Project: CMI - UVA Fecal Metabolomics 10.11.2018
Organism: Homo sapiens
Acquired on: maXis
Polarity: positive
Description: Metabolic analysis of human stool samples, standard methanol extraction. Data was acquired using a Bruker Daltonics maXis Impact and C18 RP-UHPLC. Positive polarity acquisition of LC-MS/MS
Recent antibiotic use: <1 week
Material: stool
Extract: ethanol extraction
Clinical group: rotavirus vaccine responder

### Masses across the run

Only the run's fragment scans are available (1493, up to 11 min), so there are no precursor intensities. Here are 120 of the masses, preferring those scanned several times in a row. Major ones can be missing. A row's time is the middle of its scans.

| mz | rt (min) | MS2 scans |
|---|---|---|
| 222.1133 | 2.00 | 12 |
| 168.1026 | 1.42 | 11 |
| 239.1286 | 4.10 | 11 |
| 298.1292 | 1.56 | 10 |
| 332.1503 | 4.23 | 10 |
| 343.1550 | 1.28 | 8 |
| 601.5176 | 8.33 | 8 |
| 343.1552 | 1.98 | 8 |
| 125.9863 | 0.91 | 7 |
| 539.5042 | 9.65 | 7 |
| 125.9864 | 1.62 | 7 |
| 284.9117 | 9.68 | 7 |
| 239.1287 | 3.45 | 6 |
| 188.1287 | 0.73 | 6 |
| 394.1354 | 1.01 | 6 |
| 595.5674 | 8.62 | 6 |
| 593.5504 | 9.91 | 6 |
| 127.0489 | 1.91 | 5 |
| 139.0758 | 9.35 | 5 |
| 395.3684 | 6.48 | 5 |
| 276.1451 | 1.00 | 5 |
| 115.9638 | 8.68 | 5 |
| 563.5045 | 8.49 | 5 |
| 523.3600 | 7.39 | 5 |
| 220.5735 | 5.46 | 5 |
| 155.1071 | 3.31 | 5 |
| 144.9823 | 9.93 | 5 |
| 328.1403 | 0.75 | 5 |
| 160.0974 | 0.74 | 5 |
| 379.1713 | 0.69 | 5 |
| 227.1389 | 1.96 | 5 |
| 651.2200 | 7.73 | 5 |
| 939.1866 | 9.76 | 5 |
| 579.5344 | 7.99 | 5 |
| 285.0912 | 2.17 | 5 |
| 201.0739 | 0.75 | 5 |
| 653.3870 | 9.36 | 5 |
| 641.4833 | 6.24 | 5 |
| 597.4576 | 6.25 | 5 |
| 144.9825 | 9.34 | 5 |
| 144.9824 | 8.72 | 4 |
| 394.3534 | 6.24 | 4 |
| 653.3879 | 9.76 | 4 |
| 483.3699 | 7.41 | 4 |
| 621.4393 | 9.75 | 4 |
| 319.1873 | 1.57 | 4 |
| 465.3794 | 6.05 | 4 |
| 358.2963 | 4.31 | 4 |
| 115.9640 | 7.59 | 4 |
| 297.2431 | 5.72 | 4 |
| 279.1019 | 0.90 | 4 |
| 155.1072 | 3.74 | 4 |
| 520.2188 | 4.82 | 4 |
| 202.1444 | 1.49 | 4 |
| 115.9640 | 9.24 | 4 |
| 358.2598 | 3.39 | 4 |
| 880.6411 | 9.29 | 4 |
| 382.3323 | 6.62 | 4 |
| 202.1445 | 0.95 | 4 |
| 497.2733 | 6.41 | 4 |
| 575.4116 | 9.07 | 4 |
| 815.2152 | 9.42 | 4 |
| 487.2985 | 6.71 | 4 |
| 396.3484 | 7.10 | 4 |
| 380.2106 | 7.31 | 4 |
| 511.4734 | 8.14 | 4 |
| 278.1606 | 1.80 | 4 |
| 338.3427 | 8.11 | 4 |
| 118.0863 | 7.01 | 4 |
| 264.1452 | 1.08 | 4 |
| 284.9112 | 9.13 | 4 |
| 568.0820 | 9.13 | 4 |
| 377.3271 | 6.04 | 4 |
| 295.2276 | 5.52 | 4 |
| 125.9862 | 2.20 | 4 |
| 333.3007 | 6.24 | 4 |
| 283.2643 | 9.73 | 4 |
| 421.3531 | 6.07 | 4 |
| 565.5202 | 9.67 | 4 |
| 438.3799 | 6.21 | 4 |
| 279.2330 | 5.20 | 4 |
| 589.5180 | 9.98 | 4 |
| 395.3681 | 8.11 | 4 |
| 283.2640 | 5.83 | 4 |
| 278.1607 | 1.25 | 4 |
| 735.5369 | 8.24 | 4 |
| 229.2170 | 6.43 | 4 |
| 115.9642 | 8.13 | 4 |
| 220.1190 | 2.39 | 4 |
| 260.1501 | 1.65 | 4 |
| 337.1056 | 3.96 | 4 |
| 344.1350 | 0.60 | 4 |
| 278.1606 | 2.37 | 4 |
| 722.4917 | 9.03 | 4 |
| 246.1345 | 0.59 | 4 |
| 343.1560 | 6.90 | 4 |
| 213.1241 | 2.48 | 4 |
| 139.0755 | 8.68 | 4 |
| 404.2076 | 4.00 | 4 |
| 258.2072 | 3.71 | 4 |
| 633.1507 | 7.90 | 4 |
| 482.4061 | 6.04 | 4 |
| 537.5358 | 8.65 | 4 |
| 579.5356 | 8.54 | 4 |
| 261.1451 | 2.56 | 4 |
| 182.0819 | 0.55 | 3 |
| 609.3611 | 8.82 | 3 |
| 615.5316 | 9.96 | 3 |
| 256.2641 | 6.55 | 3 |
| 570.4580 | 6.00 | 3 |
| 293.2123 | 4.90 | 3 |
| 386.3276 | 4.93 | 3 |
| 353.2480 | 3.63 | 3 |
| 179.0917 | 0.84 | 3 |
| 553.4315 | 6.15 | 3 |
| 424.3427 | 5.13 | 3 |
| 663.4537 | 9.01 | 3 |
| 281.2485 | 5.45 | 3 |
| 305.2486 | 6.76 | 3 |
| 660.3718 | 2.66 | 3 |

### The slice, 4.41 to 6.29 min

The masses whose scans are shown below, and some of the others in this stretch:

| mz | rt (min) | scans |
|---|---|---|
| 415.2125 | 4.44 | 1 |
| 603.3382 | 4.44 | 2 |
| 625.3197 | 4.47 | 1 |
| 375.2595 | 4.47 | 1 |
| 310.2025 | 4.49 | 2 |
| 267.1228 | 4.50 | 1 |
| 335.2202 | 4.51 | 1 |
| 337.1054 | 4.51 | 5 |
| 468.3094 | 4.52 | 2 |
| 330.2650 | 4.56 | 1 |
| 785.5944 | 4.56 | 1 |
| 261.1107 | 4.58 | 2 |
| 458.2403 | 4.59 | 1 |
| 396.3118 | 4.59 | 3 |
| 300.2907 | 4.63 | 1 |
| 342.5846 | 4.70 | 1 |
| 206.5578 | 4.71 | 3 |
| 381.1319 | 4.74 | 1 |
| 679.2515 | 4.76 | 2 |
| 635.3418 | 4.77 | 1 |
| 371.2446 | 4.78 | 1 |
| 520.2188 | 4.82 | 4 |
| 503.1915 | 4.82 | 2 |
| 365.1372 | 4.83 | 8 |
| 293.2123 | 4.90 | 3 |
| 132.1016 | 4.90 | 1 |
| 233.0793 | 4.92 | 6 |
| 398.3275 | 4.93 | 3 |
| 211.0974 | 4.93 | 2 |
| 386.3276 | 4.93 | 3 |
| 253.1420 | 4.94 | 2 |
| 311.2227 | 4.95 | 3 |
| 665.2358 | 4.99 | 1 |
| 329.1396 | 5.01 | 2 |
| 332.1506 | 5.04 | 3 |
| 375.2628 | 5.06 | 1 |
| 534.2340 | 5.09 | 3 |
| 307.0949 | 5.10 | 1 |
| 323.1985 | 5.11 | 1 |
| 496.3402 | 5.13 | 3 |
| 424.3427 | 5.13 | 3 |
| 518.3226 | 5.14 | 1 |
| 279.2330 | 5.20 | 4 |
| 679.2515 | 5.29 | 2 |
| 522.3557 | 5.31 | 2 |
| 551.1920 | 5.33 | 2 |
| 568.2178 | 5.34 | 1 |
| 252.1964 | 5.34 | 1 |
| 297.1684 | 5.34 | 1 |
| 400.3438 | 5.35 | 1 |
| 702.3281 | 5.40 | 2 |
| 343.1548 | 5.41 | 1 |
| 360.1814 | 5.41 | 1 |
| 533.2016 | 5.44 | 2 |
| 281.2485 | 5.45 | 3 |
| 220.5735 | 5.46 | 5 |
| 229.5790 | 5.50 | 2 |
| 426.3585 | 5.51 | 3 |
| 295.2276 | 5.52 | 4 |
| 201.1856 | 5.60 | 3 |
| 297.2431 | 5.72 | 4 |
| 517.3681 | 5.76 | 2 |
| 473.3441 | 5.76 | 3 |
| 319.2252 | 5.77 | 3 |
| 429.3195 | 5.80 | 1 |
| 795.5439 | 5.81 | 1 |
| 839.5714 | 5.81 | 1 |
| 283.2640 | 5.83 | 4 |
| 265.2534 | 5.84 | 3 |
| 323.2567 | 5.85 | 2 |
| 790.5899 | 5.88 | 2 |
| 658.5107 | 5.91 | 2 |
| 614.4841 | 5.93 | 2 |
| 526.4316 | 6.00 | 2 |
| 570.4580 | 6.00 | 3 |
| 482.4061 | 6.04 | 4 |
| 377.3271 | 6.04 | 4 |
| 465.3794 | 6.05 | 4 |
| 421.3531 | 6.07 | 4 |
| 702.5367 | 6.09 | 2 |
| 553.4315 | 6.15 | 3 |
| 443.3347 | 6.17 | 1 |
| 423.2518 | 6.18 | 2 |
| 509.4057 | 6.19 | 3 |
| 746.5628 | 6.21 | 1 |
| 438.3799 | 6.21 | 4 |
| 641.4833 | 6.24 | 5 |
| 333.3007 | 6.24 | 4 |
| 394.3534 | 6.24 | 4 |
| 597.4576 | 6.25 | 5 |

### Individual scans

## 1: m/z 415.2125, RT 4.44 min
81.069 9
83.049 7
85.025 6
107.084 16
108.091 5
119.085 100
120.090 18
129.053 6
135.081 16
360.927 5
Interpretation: Ion formula C24H31O6+; adduct and structure open. Estimated probability 0.97.
Assigned peaks:
- 81.069 = C6H9+
- 83.049 = C5H7O+
- 107.084 = C8H11+
- 119.085 = C9H11+
- 135.081 = C9H11O+

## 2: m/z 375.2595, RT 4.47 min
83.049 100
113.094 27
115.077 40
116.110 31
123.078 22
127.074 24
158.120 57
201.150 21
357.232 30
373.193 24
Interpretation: No formula scored well. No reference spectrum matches.

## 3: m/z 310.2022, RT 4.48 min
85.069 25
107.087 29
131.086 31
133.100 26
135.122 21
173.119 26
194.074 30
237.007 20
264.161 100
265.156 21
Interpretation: Losses from the precursor: C2H6O to 264.161. Small ions: 131.086 C10H11+. Tentative formulas, best first: C17H28NO4+, score 0.18. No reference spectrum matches.

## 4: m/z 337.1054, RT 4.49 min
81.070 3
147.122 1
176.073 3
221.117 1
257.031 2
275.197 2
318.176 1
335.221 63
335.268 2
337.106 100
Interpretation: Best ion formula, uncertain: C18H18NaO5+. This ion alone may not settle the call.

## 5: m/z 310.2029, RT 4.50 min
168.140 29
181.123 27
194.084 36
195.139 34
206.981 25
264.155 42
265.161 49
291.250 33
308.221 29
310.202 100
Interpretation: Best ion formula, uncertain: C17H28NO4+. This scan alone may not settle the call. Some main peaks are unassigned, so the spectrum may be mixed.

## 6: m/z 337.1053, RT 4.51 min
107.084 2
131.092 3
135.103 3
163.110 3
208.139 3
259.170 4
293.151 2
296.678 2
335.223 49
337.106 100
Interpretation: Best ion formula, uncertain: C18H18NaO5+. This scan alone may not settle the call.

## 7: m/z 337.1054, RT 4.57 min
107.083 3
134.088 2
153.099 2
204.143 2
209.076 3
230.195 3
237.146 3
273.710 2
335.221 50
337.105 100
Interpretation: Best ion formula, uncertain: C18H18NaO5+. This scan alone may not settle the call.

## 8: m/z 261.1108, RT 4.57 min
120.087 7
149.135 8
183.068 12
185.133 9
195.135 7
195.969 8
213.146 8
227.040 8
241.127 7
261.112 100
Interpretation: Best ion formula, uncertain: C13H18NaO4+. This scan alone may not settle the call.

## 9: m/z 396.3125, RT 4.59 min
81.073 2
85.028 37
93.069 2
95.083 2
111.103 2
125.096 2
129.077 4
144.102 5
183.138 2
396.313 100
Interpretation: Best ion formula, uncertain: C23H42NO4+. Estimated probability 0.87.
Assigned peaks:
- 85.028 = C4H5O2+
- 93.069 = C7H9+
- 125.096 = C8H13O+
- 144.102 = C7H14NO2+
- 183.138 = C11H19O2+
- 396.313 = precursor

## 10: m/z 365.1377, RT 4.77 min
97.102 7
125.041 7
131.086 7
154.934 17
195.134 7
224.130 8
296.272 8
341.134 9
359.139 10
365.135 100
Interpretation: Best ion formula, uncertain: C20H22NaO5+. This scan alone may not settle the call.

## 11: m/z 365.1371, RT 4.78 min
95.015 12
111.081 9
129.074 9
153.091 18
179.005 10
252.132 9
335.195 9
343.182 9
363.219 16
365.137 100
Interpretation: Best ion formula, uncertain: C20H22NaO5+. This scan alone may not settle the call.

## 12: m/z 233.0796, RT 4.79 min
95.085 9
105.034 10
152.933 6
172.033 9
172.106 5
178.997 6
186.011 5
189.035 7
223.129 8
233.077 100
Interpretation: Best ion formula, uncertain: C11H14NaO4+. This scan alone may not settle the call.

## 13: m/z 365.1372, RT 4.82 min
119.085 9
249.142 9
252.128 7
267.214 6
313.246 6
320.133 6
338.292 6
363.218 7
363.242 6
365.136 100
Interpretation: Best ion formula, uncertain: C20H22NaO5+. This scan alone may not settle the call.

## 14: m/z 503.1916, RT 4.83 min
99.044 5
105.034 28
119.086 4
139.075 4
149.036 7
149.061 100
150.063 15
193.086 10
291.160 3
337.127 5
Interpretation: Ion C26H31O10+, likely [M+H]+ of C26H30O10; structure open. Estimated probability 0.74.
Ranked candidates for C26H30O10 [M+H]+:
- O=C(CCC(=O)OCCOCCOC(=O)c1ccccc1)OCCOCCOC(=O)c1ccccc1 (in silico) (15%)
- not listed (85%)
Assigned peaks:
- 99.044 = C5H7O2+
- 105.034 = C7H5O+
- 149.061 = C9H9O2+
- 193.086 = C11H13O3+
- 337.127 = C17H21O7+

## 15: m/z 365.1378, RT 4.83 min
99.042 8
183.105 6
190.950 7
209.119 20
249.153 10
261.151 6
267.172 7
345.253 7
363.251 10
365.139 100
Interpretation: Best ion formula, uncertain: C20H22NaO5+. This scan alone may not settle the call.

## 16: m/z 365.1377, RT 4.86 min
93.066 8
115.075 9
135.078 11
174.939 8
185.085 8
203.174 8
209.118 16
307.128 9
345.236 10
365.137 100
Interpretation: Best ion formula, uncertain: C20H22NaO5+. This scan alone may not settle the call.

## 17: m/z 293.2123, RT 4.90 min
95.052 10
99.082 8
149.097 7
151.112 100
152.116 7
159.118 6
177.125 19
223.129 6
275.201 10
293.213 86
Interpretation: Ion formula C18H29O3+; adduct and structure open. This scan alone may not settle the call. Estimated probability 0.97.
Assigned peaks:
- 149.097 = C10H13O+
- 151.112 = C10H15O+
- 275.201 = C18H27O2+ (loss of H2O)
- 293.213 = precursor

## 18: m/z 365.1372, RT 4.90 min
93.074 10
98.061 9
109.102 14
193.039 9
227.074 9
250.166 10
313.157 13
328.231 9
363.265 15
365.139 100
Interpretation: Best ion formula, uncertain: C20H22NaO5+. This scan alone may not settle the call.

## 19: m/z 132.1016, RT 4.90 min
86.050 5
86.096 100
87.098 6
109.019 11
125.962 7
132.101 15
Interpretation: Tentatively Leucine, CC(C)CC(N)C(=O)O or a related isomer (C6H13NO2, [M+H]+). Estimated probability 0.64.
Assigned peaks:
- 86.096 = C5H12N+ (loss of CH2O2)
- 132.101 = precursor

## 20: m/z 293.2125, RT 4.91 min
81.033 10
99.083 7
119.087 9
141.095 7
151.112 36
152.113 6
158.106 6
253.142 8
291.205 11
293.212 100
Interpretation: Best ion formula, uncertain: C18H29O3+.

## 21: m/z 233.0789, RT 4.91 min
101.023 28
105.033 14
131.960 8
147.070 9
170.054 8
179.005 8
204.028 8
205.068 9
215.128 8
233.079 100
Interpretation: Best ion formula, uncertain: C11H14NaO4+.

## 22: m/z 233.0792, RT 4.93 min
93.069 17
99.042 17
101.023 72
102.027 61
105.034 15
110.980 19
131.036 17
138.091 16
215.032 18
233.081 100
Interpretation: Small ions: 101.023 C4H5O3+. No formula scored well. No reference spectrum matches.

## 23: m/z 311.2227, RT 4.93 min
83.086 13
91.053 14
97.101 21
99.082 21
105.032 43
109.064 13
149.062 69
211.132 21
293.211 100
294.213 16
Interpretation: Ion C18H31O4+, likely [M+H]+ of C18H30O4; structure open. Some main peaks are unassigned, so the spectrum may be mixed.

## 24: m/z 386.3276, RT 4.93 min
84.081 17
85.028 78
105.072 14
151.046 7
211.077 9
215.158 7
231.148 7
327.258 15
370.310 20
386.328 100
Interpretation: Best ion formula, uncertain: C22H44NO4+. Estimated probability 0.89.
Assigned peaks:
- 84.081 = C5H10N+
- 85.028 = C4H5O2+
- 386.328 = precursor

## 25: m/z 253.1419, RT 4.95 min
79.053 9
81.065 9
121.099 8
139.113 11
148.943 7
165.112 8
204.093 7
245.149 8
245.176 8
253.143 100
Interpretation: Best ion formula, uncertain: C12H22NaO4+.

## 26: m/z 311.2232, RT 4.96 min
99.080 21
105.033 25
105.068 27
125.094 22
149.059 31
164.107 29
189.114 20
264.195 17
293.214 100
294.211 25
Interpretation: Ion C18H31O4+, likely [M+H]+ of C18H30O4; structure open.

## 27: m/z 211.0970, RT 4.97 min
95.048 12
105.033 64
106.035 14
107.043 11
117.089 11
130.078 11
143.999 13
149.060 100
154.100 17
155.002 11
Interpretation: Ion C11H15O4+, likely [M+H]+ of C11H14O4; structure open. Estimated probability 0.84.
Ranked candidates for C11H14O4 [M+H]+:
- 2-(2-Hydroxyethoxy)ethyl benzoate, O=C(OCCOCCO)c1ccccc1 (36%)
- 2-(methoxymethoxy)ethyl benzoate, COCOCCOC(=O)c1ccccc1 (4%)
- not listed (60%)
Assigned peaks:
- 105.033 = C7H5O+
- 130.078 = C10H10+•
- 149.060 = C9H9O2+ (loss of C2H6O2)

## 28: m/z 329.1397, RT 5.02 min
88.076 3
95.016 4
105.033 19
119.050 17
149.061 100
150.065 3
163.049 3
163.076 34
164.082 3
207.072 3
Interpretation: Ion formula C19H21O5+; adduct and structure open. This scan alone may not settle the call.

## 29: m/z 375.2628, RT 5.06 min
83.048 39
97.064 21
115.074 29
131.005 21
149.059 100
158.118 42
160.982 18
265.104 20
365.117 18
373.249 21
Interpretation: No formula scored well. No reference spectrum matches.

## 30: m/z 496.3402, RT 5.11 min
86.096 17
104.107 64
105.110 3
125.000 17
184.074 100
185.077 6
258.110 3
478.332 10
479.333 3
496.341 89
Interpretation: lysophosphatidylcholine; LPC 16:0; C24H50NO7P; [M+H]+.
Assigned peaks:
- 86.096 = C5H12N+
- 104.107 = C5H14NO+
- 125.000 = C2H6O4P+
- 184.074 = C5H15NO4P+
- 478.332 = C24H49NO6P+ (loss of H2O)
- 496.341 = precursor

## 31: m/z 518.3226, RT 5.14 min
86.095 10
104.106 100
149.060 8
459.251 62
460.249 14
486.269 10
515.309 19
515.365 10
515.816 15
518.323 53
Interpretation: Comes out with scan 30, and the two masses fit one molecule, C24H50NO7P, as [M+H]+ there and [M+Na]+ here. Level 3: C24H50NO7P | [M+Na]+ | LPC 16:0 or isomer. The spectrum gives chain length, not branching or attachment site.
Assigned peaks:
- 86.095 = C5H12N+
- 104.106 = C5H14NO+
- 459.251 = C21H41NaO7P+ (loss of C3H9N)
- 518.323 = precursor

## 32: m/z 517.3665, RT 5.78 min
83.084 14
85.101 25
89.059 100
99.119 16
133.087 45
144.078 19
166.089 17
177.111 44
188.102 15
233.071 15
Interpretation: Small ions: 89.059 C4H9O2+, 85.101 C6H13+. No formula scored well. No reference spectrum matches.

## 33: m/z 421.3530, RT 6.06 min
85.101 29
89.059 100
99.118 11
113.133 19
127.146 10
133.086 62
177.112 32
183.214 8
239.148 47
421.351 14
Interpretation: Level 3: related to the [M+H]+ ion of Laureth-5, CCCCCCCCCCCCOCCOCCOCCOCCOCCO, with +CH2 (+14.0157 Da). That gives C23H48O6 ([M+H]+). The scaffold is a hypothesis.
Assigned peaks:
- 85.101 = C6H13+
- 99.118 = C7H15+
- 113.133 = C8H17+
- 239.148 = C10H23O6+
- 421.351 = precursor

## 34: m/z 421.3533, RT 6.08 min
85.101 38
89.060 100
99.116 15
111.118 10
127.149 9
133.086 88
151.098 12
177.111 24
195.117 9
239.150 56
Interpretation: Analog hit: Laureth-5 | CCCCCCCCCCCCOCCOCCOCCOCCOCCO | [M+H]+ | delta +14.0157 | +CH2. Ion C23H49O6+, neutral C23H48O6. Suggests one more CH2 (methylated form or homolog). The link is tentative.
Assigned peaks:
- 85.101 = C6H13+
- 99.116 = C7H15+
- 111.118 = C8H15+
- 127.149 = C9H19+
- 239.150 = C10H23O6+

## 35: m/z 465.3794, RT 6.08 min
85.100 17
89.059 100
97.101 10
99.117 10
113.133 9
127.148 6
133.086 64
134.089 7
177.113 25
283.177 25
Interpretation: Ion C25H53O7+, likely [M+H]+ of C25H52O7; structure open. Estimated probability 0.97.
Assigned peaks:
- 85.100 = C6H13+
- 97.101 = C7H13+
- 99.117 = C7H15+
- 113.133 = C8H17+
- 127.148 = C9H19+
- 283.177 = C12H27O7+

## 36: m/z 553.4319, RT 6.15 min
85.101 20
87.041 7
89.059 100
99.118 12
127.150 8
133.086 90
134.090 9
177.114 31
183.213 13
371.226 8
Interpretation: Ion C29H61O9+, likely [M+H]+ of C29H60O9; structure open. Estimated probability 0.94. Likely class: Organooxygen compounds.
Ranked candidates for C29H60O9 [M+H]+:
- CCCCCCCCCCCCCOCCOCCOCCOCCOCCOCCOCCOCCO (36%)
- CC(C)CCCCCCCCCCOCCOCCOCCOCCOCCOCCOCCOCCO (5%)
- not listed (59%)
Assigned peaks:
- 85.101 = C6H13+
- 89.059 = C4H9O2+
- 99.118 = C7H15+
- 133.086 = C6H13O3+
- 371.226 = C16H35O9+

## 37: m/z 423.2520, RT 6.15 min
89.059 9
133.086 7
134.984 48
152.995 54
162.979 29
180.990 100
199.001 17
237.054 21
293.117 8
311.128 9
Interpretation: Ion C20H40O7P+, likely [M+H]+ of C20H39O7P; structure open. Estimated probability 0.99.
Ranked candidates for C20H39O7P [M+H]+:
- dibutyl 2-dibutoxyphosphorylbutanedioate, CCCCOC(=O)CC(C(=O)OCCCC)P(=O)(OCCCC)OCCCC (34%)
- (1,4-dioctoxy-1,4-dioxobutan-2-yl)phosphonic acid, CCCCCCCCOC(=O)CC(C(=O)OCCCCCCCC)P(=O)(O)O (7%)
- not listed (59%)
Assigned peaks:
- 89.059 = C4H9O2+
- 133.086 = C6H13O3+
- 134.984 = C3H4O4P+
- 152.995 = C3H6O5P+
- 162.979 = C4H4O5P+
- 180.990 = C4H6O6P+
- 237.054 = C8H14O6P+
- 293.117 = C12H22O6P+
- 311.128 = C12H24O7P+

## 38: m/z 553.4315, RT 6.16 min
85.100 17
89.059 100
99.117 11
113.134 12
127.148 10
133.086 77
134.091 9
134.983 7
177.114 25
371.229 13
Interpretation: Ion C29H61O9+, likely [M+H]+ of C29H60O9; structure open. Estimated probability 0.94.
Ranked candidates for C29H60O9 [M+H]+:
- CCCCCCCCCCCCCOCCOCCOCCOCCOCCOCCOCCOCCO (36%)
- CC(C)CCCCCCCCCCOCCOCCOCCOCCOCCOCCOCCOCCO (5%)
- not listed (59%)
Assigned peaks:
- 85.100 = C6H13+
- 89.059 = C4H9O2+
- 99.117 = C7H15+
- 113.134 = C8H17+
- 127.148 = C9H19+
- 133.086 = C6H13O3+
- 371.229 = C16H35O9+

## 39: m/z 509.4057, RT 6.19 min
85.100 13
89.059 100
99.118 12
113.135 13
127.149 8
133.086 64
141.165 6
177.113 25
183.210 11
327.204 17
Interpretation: Ion C27H57O8+, likely [M+H]+ of C27H56O8; structure open. Estimated probability 0.95. Likely class: Organooxygen compounds.
Ranked candidates for C27H56O8 [M+H]+:
- CCCCCCCCCCCCCOCCOCCOCCOCCOCCOCCOCCO (13%)
- CC(C)CCCCCCCCCCOCCOCCOCCOCCOCCOCCOCCO (9%)
- not listed (78%)
Assigned peaks:
- 85.100 = C6H13+
- 99.118 = C7H15+
- 127.149 = C9H19+
- 141.165 = C10H21+
- 183.210 = C13H27+
- 327.204 = C14H31O8+

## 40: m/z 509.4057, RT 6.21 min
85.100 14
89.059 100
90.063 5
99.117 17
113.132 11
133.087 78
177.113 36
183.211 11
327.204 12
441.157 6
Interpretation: Ion C27H57O8+, likely [M+H]+ of C27H56O8; structure open. Estimated probability 0.94.
Ranked candidates for C27H56O8 [M+H]+:
- CCCCCCCCCCCCCOCCOCCOCCOCCOCCOCCOCCO (13%)
- CC(C)CCCCCCCCCCOCCOCCOCCOCCOCCOCCOCCO (9%)
- not listed (78%)
Assigned peaks:
- 85.100 = C6H13+
- 99.117 = C7H15+
- 113.132 = C8H17+
- 183.211 = C13H27+
- 327.204 = C14H31O8+

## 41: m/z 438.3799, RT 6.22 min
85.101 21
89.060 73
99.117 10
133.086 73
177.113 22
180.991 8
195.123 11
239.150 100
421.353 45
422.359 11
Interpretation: Ion C23H52NO6+, likely [M+NH4]+ of C23H48O6; structure open. Estimated probability 0.98. Likely class: Organooxygen compounds.
Assigned peaks:
- 85.101 = C6H13+
- 99.117 = C7H15+
- 195.123 = C8H19O5+
- 239.150 = C10H23O6+
- 421.353 = C23H49O6+ (loss of NH3)

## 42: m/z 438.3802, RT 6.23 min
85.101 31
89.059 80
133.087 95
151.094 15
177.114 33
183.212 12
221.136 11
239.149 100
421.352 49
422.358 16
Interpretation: Ion C23H52NO6+, likely [M+NH4]+ of C23H48O6; structure open. Estimated probability 0.96. Likely class: Organooxygen compounds.
Assigned peaks:
- 85.101 = C6H13+
- 183.212 = C13H27+
- 239.149 = C10H23O6+
- 421.352 = C23H49O6+ (loss of NH3)

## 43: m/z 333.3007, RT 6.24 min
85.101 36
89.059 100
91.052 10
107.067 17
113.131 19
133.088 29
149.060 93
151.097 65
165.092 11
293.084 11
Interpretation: Ion C19H41O4+, likely [M+H]+ of C19H40O4; structure open. Estimated probability 0.97. Likely class: Organooxygen compounds.
Ranked candidates for C19H40O4 [M+H]+:
- 2-[2-(2-tridecoxyethoxy)ethoxy]ethanol, CCCCCCCCCCCCCOCCOCCOCCO (44%)
- not listed (56%)
Assigned peaks:
- 85.101 = C6H13+
- 151.097 = C6H15O4+

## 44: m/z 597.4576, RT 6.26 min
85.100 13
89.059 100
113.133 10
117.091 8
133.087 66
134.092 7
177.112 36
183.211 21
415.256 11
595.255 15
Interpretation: Ion C31H65O10+, likely [M+H]+ of C31H64O10; structure open. Estimated probability 0.95.
Ranked candidates for C31H64O10 [M+H]+:
- CCCCCCCCCCCCCOCCOCCOCCOCCOCCOCCOCCOCCOCCO (26%)
- CC(C)CCCCCCCCCCOCCOCCOCCOCCOCCOCCOCCOCCOCCO (4%)
- CCCCCCCCCCC(C)COCCOCCOCCOCCOCCOCCOCCOCCOCCO (3%)
- not listed (67%)
Assigned peaks:
- 85.100 = C6H13+
- 89.059 = C4H9O2+
- 113.133 = C8H17+
- 117.091 = C6H13O2+
- 133.087 = C6H13O3+
- 177.112 = C8H17O4+
- 183.211 = C13H27+
- 415.256 = C18H39O10+

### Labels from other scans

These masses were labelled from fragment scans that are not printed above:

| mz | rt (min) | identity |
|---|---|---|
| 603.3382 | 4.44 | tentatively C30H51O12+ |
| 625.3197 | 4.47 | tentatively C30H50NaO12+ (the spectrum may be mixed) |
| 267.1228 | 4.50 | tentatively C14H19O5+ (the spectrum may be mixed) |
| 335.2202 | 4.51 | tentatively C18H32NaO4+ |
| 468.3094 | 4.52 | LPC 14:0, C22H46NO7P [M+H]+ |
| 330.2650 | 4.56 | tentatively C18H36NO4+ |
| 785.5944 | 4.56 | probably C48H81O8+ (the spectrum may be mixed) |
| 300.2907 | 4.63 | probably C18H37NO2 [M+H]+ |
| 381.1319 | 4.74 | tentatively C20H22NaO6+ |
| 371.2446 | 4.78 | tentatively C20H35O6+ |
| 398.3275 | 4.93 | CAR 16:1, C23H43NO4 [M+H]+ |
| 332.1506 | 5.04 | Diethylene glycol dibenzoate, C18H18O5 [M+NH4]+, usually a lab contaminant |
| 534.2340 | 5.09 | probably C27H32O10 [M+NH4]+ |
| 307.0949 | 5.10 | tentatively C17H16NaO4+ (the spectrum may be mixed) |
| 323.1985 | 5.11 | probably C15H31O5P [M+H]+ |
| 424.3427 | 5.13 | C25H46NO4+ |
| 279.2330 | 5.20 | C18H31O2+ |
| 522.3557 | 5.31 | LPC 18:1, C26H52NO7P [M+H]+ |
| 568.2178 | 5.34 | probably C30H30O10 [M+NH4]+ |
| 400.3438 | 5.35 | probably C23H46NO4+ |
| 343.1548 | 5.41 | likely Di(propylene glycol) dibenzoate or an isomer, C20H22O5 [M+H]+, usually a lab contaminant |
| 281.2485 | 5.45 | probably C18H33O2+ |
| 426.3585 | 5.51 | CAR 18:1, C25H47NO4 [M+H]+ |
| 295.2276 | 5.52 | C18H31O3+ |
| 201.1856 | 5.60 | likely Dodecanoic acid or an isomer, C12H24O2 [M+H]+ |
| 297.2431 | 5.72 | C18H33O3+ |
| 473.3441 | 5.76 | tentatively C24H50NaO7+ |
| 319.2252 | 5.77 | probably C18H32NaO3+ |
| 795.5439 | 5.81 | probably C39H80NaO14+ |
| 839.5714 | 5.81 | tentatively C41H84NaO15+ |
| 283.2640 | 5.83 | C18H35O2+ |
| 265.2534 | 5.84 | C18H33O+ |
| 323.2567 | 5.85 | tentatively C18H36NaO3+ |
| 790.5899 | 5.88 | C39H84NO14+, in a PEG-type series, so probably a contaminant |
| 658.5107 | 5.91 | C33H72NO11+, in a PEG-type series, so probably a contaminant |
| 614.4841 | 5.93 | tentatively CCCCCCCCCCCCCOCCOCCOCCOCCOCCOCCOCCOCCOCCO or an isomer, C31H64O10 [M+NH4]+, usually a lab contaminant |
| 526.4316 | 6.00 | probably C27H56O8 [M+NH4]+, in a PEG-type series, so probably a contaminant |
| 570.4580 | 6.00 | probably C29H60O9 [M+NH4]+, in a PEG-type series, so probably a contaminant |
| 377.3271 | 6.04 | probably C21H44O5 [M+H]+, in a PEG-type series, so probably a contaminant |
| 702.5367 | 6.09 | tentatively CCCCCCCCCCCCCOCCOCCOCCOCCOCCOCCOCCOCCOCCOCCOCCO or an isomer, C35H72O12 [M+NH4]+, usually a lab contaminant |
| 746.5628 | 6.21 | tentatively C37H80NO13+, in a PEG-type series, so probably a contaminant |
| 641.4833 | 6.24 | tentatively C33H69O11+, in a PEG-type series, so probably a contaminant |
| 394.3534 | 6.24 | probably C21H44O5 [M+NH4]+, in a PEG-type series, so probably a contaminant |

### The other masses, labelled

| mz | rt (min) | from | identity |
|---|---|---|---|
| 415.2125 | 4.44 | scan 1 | C24H31O6+ |
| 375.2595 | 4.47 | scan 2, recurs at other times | unknown (perhaps background, or a peak's tail) |
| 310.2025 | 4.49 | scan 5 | tentatively C17H28NO4+ (the spectrum may be mixed) |
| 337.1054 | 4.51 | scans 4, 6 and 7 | tentatively C18H18NaO5+ |
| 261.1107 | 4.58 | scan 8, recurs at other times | tentatively C13H18NaO4+ (perhaps background, or a peak's tail) |
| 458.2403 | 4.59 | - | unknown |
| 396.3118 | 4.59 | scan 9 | tentatively C23H42NO4+ |
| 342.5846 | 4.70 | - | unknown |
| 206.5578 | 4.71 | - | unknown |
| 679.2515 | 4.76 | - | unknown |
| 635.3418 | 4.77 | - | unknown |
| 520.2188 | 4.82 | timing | probably [M+NH4]+ of the molecule that gives 503.1915 (C26H30O10) |
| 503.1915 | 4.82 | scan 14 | probably C26H30O10 [M+H]+ |
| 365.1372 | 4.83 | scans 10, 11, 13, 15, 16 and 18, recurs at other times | tentatively C20H22NaO5+ (perhaps background, or a peak's tail) |
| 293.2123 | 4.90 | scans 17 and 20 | probably C18H29O3+ |
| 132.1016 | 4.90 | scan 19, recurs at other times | tentatively Leucine or an isomer, C6H13NO2 [M+H]+ (perhaps background, or a peak's tail) |
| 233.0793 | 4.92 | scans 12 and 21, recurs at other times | tentatively C11H14NaO4+ (perhaps background, or a peak's tail) |
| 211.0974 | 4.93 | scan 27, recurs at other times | probably C11H14O4 [M+H]+ (perhaps background, or a peak's tail) |
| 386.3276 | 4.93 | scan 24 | tentatively C22H44NO4+ |
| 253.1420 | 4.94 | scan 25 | tentatively C12H22NaO4+ |
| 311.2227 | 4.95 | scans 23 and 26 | probably C18H30O4 [M+H]+ (the spectrum may be mixed) |
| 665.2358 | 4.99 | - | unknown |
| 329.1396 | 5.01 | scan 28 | probably C19H21O5+ |
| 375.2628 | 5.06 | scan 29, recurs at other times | unknown (perhaps background, or a peak's tail) |
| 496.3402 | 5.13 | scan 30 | LPC 16:0, C24H50NO7P [M+H]+ |
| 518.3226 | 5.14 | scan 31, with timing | probably [M+Na]+ of the molecule that gives 496.3402 (LPC 16:0) |
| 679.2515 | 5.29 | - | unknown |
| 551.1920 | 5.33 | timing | probably [M+H]+ of the molecule that gives 568.2178 (C30H30O10) |
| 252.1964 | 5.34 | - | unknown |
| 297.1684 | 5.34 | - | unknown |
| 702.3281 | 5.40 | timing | probably [2M+NH4]+ of the molecule that gives 343.1548 (likely Di(propylene glycol) dibenzoate or an isomer), usually a lab contaminant |
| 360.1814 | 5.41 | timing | probably [M+NH4]+ of the molecule that gives 343.1548 (likely Di(propylene glycol) dibenzoate or an isomer), usually a lab contaminant |
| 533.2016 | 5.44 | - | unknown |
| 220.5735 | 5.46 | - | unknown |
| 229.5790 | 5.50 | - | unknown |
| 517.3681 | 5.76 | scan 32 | unknown |
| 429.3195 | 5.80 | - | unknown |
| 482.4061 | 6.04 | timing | probably [M+NH4]+ of the molecule that gives 465.3794 (C25H52O7), in a PEG-type series, so probably a contaminant |
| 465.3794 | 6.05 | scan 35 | probably C25H52O7 [M+H]+, in a PEG-type series, so probably a contaminant |
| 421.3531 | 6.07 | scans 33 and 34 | probably C23H48O6 [M+H]+, in a PEG-type series, so probably a contaminant |
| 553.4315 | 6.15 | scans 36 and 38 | probably C29H60O9 [M+H]+, in a PEG-type series, so probably a contaminant |
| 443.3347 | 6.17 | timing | probably [M+Na]+ of the molecule that gives 438.3799 (C23H48O6), in a PEG-type series, so probably a contaminant |
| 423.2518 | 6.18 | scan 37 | probably C20H39O7P [M+H]+ |
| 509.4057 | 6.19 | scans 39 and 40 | probably C27H56O8 [M+H]+, in a PEG-type series, so probably a contaminant |
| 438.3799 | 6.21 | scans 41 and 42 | probably C23H48O6 [M+NH4]+, in a PEG-type series, so probably a contaminant |
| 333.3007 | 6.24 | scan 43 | probably C19H40O4 [M+H]+, in a PEG-type series, so probably a contaminant |
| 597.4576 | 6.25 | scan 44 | probably C31H64O10 [M+H]+, in a PEG-type series, so probably a contaminant |

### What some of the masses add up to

- At 4.82 min, 2 masses probably come from one molecule, C26H30O10: 503.1915 [M+H]+ and 520.2188 [M+NH4]+.
- At 5.13 min, 2 masses probably come from one molecule, LPC 16:0 (C24H50NO7P): 496.3402 [M+H]+ and 518.3226 [M+Na]+.
- At 5.34 min, 2 masses probably come from one molecule, C30H30O10: 568.2178 [M+NH4]+ and 551.1920 [M+H]+.
- At 5.41 min, 3 masses probably come from one molecule, likely Di(propylene glycol) dibenzoate or an isomer (C20H22O5), usually a lab contaminant: 343.1548 [M+H]+, 360.1814 [M+NH4]+ and 702.3281 [2M+NH4]+.
- At 6.05 min, 2 masses probably come from one molecule, C25H52O7, in a PEG-type series, so probably a contaminant: 465.3794 [M+H]+ and 482.4061 [M+NH4]+.
- At 6.21 min, 2 masses probably come from one molecule, C23H48O6, in a PEG-type series, so probably a contaminant: 438.3799 [M+NH4]+ and 443.3347 [M+Na]+.